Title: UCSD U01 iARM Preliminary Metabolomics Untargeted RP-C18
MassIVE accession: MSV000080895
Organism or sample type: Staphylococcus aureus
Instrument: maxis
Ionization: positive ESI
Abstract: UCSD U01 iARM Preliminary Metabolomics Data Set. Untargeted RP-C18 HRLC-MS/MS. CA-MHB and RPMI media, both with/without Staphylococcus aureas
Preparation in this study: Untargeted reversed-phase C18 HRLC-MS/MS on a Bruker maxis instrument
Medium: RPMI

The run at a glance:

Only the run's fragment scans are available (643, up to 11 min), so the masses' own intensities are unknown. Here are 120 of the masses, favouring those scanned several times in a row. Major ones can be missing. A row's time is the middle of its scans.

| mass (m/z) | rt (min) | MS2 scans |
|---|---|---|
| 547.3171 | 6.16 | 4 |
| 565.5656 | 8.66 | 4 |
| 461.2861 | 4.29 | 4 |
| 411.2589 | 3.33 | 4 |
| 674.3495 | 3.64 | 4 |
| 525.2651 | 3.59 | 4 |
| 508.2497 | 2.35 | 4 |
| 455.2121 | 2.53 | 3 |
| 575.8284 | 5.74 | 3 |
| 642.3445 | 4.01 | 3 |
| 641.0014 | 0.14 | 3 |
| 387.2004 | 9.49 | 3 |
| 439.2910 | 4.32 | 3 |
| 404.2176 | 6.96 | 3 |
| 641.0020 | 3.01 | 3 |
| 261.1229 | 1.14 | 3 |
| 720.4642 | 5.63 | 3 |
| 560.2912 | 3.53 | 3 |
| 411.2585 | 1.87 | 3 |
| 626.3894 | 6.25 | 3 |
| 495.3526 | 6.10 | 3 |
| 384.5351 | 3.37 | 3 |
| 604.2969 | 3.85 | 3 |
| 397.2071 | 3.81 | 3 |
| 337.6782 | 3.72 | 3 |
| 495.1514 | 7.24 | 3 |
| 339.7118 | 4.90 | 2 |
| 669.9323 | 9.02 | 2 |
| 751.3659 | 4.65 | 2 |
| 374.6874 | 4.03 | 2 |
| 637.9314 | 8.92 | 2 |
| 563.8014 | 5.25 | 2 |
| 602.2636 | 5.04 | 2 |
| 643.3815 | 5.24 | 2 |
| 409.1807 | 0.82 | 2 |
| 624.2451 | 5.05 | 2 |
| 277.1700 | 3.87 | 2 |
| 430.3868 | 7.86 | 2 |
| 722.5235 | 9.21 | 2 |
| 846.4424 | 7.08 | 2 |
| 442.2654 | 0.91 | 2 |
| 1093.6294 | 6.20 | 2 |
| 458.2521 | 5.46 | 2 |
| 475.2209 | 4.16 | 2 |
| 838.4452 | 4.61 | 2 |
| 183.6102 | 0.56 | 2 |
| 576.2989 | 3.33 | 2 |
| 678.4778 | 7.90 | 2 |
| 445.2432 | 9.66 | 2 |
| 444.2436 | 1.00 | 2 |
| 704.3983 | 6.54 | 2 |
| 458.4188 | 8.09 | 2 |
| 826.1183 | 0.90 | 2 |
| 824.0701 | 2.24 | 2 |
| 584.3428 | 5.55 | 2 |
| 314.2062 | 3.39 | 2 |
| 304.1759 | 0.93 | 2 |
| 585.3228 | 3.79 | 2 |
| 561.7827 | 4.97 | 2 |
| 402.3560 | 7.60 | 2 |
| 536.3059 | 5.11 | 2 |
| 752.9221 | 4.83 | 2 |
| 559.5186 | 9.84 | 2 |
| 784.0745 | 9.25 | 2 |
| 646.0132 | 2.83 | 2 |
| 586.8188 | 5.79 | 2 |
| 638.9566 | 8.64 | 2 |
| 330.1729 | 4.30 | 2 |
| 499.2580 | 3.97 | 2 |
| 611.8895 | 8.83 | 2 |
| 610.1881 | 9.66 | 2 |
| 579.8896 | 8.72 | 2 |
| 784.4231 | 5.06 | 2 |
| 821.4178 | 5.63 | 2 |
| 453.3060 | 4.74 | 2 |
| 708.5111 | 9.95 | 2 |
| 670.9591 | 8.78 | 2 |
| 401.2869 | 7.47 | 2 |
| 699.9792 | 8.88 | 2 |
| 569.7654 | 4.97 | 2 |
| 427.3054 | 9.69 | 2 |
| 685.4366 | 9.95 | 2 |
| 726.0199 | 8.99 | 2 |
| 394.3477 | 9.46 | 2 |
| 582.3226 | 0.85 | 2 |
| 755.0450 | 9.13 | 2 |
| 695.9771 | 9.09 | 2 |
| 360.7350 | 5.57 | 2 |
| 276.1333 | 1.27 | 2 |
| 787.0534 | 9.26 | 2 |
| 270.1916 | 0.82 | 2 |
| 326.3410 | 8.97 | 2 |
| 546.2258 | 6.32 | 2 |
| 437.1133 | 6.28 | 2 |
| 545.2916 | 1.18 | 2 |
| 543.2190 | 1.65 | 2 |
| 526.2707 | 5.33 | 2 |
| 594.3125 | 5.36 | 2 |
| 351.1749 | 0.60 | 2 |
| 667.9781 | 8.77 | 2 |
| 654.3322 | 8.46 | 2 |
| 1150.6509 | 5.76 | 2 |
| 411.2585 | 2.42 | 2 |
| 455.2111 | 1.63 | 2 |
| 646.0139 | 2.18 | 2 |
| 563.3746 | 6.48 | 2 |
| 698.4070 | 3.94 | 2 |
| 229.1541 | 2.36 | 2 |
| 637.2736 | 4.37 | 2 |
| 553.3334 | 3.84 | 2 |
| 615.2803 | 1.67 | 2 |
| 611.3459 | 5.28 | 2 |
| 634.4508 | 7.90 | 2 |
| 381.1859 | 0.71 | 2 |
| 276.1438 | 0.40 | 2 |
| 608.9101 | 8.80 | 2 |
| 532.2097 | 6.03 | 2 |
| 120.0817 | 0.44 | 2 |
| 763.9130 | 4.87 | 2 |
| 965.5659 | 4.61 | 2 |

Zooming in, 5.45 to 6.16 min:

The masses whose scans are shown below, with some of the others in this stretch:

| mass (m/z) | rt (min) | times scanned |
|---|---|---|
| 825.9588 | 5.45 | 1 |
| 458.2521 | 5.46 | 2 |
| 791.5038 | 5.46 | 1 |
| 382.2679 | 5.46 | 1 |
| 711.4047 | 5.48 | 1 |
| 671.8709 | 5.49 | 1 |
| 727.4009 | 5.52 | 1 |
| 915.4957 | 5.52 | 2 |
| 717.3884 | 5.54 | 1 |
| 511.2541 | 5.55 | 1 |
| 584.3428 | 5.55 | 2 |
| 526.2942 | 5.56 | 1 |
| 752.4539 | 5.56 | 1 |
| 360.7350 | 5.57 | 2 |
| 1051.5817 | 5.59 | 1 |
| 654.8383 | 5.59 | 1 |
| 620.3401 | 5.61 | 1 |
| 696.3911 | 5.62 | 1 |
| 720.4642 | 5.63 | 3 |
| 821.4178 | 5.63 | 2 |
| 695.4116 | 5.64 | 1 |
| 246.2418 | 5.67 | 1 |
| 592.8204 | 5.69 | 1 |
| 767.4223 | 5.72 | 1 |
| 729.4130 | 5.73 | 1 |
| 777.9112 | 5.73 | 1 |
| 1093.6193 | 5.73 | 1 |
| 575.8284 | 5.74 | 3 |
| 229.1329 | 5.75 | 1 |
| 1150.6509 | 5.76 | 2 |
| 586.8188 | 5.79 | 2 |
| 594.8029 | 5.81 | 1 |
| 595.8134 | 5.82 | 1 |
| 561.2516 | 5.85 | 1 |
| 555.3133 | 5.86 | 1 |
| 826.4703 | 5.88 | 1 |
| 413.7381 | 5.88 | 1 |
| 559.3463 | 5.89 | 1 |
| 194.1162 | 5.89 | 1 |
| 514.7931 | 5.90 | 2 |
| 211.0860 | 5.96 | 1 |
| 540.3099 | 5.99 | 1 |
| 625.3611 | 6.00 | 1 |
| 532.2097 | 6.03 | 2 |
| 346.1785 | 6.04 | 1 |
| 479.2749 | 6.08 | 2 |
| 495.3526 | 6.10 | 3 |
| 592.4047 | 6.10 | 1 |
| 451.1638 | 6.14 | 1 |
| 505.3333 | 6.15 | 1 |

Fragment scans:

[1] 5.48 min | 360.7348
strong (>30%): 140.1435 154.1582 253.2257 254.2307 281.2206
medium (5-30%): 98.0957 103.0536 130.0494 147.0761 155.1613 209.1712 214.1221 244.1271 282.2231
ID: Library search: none. No formula scored well. By mass alone: 154.1582 C10H20N+, 140.1435 C9H18N+, 98.0957 C6H12N+.

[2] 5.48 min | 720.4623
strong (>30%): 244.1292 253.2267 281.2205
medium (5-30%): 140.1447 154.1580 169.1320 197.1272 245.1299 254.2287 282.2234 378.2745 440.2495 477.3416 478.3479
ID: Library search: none. No formula scored well. By mass alone: 154.1580 C10H20N+, 140.1447 C9H18N+.

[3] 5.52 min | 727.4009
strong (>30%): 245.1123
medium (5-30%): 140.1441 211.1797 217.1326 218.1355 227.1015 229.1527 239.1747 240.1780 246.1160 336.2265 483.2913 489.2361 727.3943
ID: Ion formula probably C37H55N6O9+.
Peaks:
140.1441 = C9H18N+

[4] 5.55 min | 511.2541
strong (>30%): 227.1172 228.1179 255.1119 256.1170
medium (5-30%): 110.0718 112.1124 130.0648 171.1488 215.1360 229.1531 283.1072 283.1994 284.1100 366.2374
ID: Ion C27H35N4O6+, likely [M+H]+ of C27H34N4O6; structure open. A better scan would help confirm this.
Peaks:
110.0718 = C5H8N3+
112.1124 = C7H14N+
130.0648 = C9H8N+
171.1488 = C9H19N2O+
229.1531 = C11H21N2O3+

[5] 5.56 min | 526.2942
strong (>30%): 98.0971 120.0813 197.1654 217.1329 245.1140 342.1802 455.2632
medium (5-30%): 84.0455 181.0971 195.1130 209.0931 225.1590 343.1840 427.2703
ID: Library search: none. No formula scored well. By mass alone: 98.0971 C6H12N+, 84.0455 C4H6NO+.

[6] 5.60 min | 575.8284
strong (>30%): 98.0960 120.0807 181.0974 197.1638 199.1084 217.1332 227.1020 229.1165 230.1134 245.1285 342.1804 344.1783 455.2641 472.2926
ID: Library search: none. No formula scored well. By mass alone: 98.0960 C6H12N+.

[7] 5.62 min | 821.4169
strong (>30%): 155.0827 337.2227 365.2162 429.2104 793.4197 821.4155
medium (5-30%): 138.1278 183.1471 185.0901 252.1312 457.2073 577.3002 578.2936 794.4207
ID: Ion C41H57N8O10+, likely [M+H]+ of C41H56N8O10; structure open.
Peaks:
138.1278 = C9H16N+
155.0827 = C7H11N2O2+
252.1312 = C7H18N5O5+
821.4155 = precursor

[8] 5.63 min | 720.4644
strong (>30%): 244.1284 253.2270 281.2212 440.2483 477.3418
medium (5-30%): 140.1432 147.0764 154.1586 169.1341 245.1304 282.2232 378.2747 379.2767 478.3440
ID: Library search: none. No formula scored well. By mass alone: 154.1586 C10H20N+, 140.1432 C9H18N+.

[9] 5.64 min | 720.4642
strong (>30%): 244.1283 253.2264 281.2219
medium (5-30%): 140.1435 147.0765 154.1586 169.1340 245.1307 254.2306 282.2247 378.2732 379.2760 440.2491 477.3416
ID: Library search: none. No formula scored well. By mass alone: 154.1586 C10H20N+, 140.1435 C9H18N+.

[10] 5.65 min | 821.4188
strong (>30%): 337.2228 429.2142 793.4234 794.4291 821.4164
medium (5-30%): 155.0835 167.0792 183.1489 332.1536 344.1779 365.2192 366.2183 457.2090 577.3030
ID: Ion C41H57N8O10+, likely [M+H]+ of C41H56N8O10; structure open. A better scan would help confirm this.
Peaks:
155.0835 = C7H11N2O2+
183.1489 = C10H19N2O+
793.4234 = C40H57N8O9+ (loss of CO)
821.4164 = precursor

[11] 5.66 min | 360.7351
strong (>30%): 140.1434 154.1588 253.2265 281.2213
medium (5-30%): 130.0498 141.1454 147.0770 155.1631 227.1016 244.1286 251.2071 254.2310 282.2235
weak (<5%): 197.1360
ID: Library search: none. No formula scored well. By mass alone: 154.1588 C10H20N+, 140.1434 C9H18N+.

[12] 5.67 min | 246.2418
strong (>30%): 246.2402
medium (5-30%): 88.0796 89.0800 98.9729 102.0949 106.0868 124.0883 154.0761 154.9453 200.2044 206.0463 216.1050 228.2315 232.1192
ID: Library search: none. No formula scored well. Mass differences fit H2O to 228.2315. By mass alone: 106.0868 C4H12NO2+.

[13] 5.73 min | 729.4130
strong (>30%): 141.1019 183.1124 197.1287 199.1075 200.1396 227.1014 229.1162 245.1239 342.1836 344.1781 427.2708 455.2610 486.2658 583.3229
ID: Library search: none. No formula scored well.

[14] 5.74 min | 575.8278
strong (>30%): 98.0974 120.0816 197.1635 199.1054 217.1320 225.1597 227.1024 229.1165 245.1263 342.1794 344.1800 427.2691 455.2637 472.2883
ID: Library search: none. No formula scored well. By mass alone: 98.0974 C6H12N+.

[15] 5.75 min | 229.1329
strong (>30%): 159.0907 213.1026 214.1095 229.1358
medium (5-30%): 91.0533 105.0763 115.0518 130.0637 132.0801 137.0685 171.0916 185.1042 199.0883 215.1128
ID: Ion formula probably C14H17N2O+.
Peaks:
91.0533 = C7H7+
130.0637 = C9H8N+ (loss of C5H9NO)
132.0801 = C9H10N+ (loss of C5H7NO)
159.0907 = C10H11N2+ (loss of C4H6O)
171.0916 = C11H11N2+ (loss of C3H6O)
199.0883 = C12H11N2O+ (loss of C2H6)
213.1026 = C13H13N2O+ (loss of CH4)
229.1358 = precursor
Possible structures for C14H16N2O [M+H]+ (probability):
7-methoxy-1,2,3,4-tetrahydroacridin-9-amine, COc1ccc2nc3c(c(N)c2c1)CCCC3 (0.31)
Aureusimine B, CC(C)c1ncc(Cc2ccccc2)[nH]c1=O (0.05)
CN(C)c1ccc(N=C2C=CC(=O)CC2)cc1 (in silico) (0.03)
other (0.61)

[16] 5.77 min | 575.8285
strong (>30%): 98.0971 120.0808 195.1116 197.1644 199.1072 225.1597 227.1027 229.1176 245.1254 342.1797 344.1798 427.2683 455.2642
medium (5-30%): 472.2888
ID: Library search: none. No formula scored well. By mass alone: 98.0971 C6H12N+.

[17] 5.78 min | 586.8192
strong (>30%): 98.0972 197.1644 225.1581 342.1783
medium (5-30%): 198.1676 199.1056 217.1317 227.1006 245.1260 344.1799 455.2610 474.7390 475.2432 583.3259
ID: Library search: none. No formula scored well. By mass alone: 98.0972 C6H12N+.

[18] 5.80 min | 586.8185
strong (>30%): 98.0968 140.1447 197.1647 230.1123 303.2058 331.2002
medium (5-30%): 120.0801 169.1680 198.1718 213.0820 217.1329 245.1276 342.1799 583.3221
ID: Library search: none. No formula scored well. By mass alone: 140.1447 C9H18N+, 98.0968 C6H12N+.

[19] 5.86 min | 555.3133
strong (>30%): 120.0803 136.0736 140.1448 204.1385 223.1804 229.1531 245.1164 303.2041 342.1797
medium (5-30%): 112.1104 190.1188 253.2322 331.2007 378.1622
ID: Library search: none. No formula scored well. By mass alone: 140.1448 C9H18N+.

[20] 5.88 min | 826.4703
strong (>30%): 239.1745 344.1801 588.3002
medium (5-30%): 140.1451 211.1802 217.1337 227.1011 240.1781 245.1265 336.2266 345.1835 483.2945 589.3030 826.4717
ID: Ion C42H64N7O10+, likely [M+H]+ of C42H63N7O10; structure open.
Peaks:
140.1451 = C9H18N+
211.1802 = C12H23N2O+
217.1337 = C13H17N2O+
826.4717 = precursor

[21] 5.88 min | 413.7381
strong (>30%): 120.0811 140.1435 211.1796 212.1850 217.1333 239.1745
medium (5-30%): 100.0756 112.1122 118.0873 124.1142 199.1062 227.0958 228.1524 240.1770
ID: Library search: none. No formula scored well. By mass alone: 140.1435 C9H18N+, 124.1142 C8H14N+, 118.0873 C5H12NO2+, 112.1122 C7H14N+.

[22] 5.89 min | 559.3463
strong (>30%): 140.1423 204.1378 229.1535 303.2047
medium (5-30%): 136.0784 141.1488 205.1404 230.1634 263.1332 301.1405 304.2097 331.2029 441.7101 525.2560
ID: Ion formula probably C30H47N4O6+.
Peaks:
140.1423 = C9H18N+
204.1378 = C13H18NO+
229.1535 = C11H21N2O3+
263.1332 = C9H19N4O5+
301.1405 = C13H21N2O6+
331.2029 = C19H27N2O3+

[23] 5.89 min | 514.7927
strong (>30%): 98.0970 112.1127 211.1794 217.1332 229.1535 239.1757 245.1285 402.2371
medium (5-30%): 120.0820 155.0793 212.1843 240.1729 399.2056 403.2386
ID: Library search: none. No formula scored well. By mass alone: 112.1127 C7H14N+, 98.0970 C6H12N+.

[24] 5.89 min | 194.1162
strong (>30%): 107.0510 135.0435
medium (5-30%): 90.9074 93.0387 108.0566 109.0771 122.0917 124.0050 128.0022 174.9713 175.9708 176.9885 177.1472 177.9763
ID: Ion formula probably C11H16NO2+.

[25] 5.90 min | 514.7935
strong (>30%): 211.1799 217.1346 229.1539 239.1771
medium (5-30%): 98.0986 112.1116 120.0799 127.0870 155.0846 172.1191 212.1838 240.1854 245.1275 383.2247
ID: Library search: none. No formula scored well. By mass alone: 112.1116 C7H14N+, 98.0986 C6H12N+.

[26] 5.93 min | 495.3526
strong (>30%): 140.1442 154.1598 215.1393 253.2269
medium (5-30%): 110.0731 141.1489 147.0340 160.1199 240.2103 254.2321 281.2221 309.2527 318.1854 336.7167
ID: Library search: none. No formula scored well. By mass alone: 154.1598 C10H20N+, 140.1442 C9H18N+.

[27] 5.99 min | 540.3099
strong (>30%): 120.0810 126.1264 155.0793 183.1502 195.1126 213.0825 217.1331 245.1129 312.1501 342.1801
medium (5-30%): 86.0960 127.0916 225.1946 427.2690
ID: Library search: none. No formula scored well. By mass alone: 126.1264 C8H16N+, 86.0960 C5H12N+. Often a marker: 86.0960 (leucine or isoleucine immonium); isomers are possible.

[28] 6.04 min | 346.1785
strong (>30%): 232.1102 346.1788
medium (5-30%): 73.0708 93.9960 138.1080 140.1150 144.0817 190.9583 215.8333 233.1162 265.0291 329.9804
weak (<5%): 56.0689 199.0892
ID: Ion formula probably C23H24NO2+. A better scan would help confirm this.
Peaks:
144.0817 = C10H10N+
232.1102 = C17H14N+
346.1788 = precursor

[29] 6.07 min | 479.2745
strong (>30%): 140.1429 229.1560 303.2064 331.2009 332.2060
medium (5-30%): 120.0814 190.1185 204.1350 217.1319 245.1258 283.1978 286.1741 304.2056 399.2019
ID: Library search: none. No formula scored well. By mass alone: 140.1429 C9H18N+.

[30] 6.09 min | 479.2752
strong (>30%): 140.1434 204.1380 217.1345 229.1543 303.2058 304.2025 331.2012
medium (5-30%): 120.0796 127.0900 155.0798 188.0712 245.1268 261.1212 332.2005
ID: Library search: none. No formula scored well. By mass alone: 140.1434 C9H18N+.

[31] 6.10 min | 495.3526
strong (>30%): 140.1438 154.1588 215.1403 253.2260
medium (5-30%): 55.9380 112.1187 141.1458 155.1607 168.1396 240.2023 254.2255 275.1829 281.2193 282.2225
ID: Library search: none. No formula scored well. By mass alone: 154.1588 C10H20N+, 140.1438 C9H18N+.

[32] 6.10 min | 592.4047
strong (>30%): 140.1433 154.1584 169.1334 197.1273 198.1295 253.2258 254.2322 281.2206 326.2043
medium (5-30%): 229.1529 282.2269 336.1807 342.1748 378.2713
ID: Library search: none. No formula scored well. By mass alone: 154.1584 C10H20N+, 140.1433 C9H18N+.

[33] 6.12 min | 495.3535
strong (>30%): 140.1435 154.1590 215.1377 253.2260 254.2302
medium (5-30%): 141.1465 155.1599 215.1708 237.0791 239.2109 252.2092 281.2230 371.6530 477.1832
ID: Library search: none. No formula scored well. By mass alone: 154.1590 C10H20N+, 140.1435 C9H18N+.

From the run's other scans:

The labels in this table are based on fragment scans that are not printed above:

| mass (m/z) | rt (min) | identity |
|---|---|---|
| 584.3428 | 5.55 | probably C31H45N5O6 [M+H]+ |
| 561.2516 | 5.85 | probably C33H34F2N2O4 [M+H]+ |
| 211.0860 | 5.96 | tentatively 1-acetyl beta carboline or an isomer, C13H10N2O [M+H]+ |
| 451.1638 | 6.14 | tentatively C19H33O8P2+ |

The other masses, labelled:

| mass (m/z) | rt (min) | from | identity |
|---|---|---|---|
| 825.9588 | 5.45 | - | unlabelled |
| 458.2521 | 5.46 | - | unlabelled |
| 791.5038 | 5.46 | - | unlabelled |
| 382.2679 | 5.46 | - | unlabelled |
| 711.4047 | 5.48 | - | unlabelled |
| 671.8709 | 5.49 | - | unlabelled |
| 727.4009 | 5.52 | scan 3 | tentatively C37H55N6O9+ |
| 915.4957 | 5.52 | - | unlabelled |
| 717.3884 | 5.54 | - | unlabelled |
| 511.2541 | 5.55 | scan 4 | probably C27H34N4O6 [M+H]+ |
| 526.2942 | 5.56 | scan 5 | unlabelled |
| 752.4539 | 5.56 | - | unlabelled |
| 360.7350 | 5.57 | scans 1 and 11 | unlabelled |
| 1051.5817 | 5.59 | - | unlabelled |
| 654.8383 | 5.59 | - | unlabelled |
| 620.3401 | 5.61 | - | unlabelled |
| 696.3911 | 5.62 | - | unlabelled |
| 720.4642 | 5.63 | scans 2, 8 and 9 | unlabelled |
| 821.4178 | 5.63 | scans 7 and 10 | probably C41H56N8O10 [M+H]+ |
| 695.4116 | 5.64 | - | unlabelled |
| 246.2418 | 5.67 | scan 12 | unlabelled |
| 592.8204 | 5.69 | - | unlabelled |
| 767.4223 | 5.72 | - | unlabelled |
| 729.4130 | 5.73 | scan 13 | unlabelled |
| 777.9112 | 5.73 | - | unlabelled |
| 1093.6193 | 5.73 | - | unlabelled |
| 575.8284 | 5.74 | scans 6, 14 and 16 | unlabelled |
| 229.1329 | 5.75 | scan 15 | tentatively C14H17N2O+ |
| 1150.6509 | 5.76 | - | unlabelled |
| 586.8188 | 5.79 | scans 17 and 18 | unlabelled |
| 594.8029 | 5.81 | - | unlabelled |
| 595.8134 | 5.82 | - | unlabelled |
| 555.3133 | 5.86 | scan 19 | unlabelled |
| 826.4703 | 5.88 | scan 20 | probably C42H63N7O10 [M+H]+ |
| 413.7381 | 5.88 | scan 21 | unlabelled |
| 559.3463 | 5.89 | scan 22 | tentatively C30H47N4O6+ |
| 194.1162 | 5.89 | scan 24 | tentatively C11H16NO2+ |
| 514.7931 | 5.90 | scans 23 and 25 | unlabelled |
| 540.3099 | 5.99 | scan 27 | unlabelled |
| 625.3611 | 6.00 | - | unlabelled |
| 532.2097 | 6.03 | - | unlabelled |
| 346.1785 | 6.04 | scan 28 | tentatively C23H24NO2+ |
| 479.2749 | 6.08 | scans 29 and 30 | unlabelled |
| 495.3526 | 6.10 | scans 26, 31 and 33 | unlabelled |
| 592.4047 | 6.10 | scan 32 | unlabelled |
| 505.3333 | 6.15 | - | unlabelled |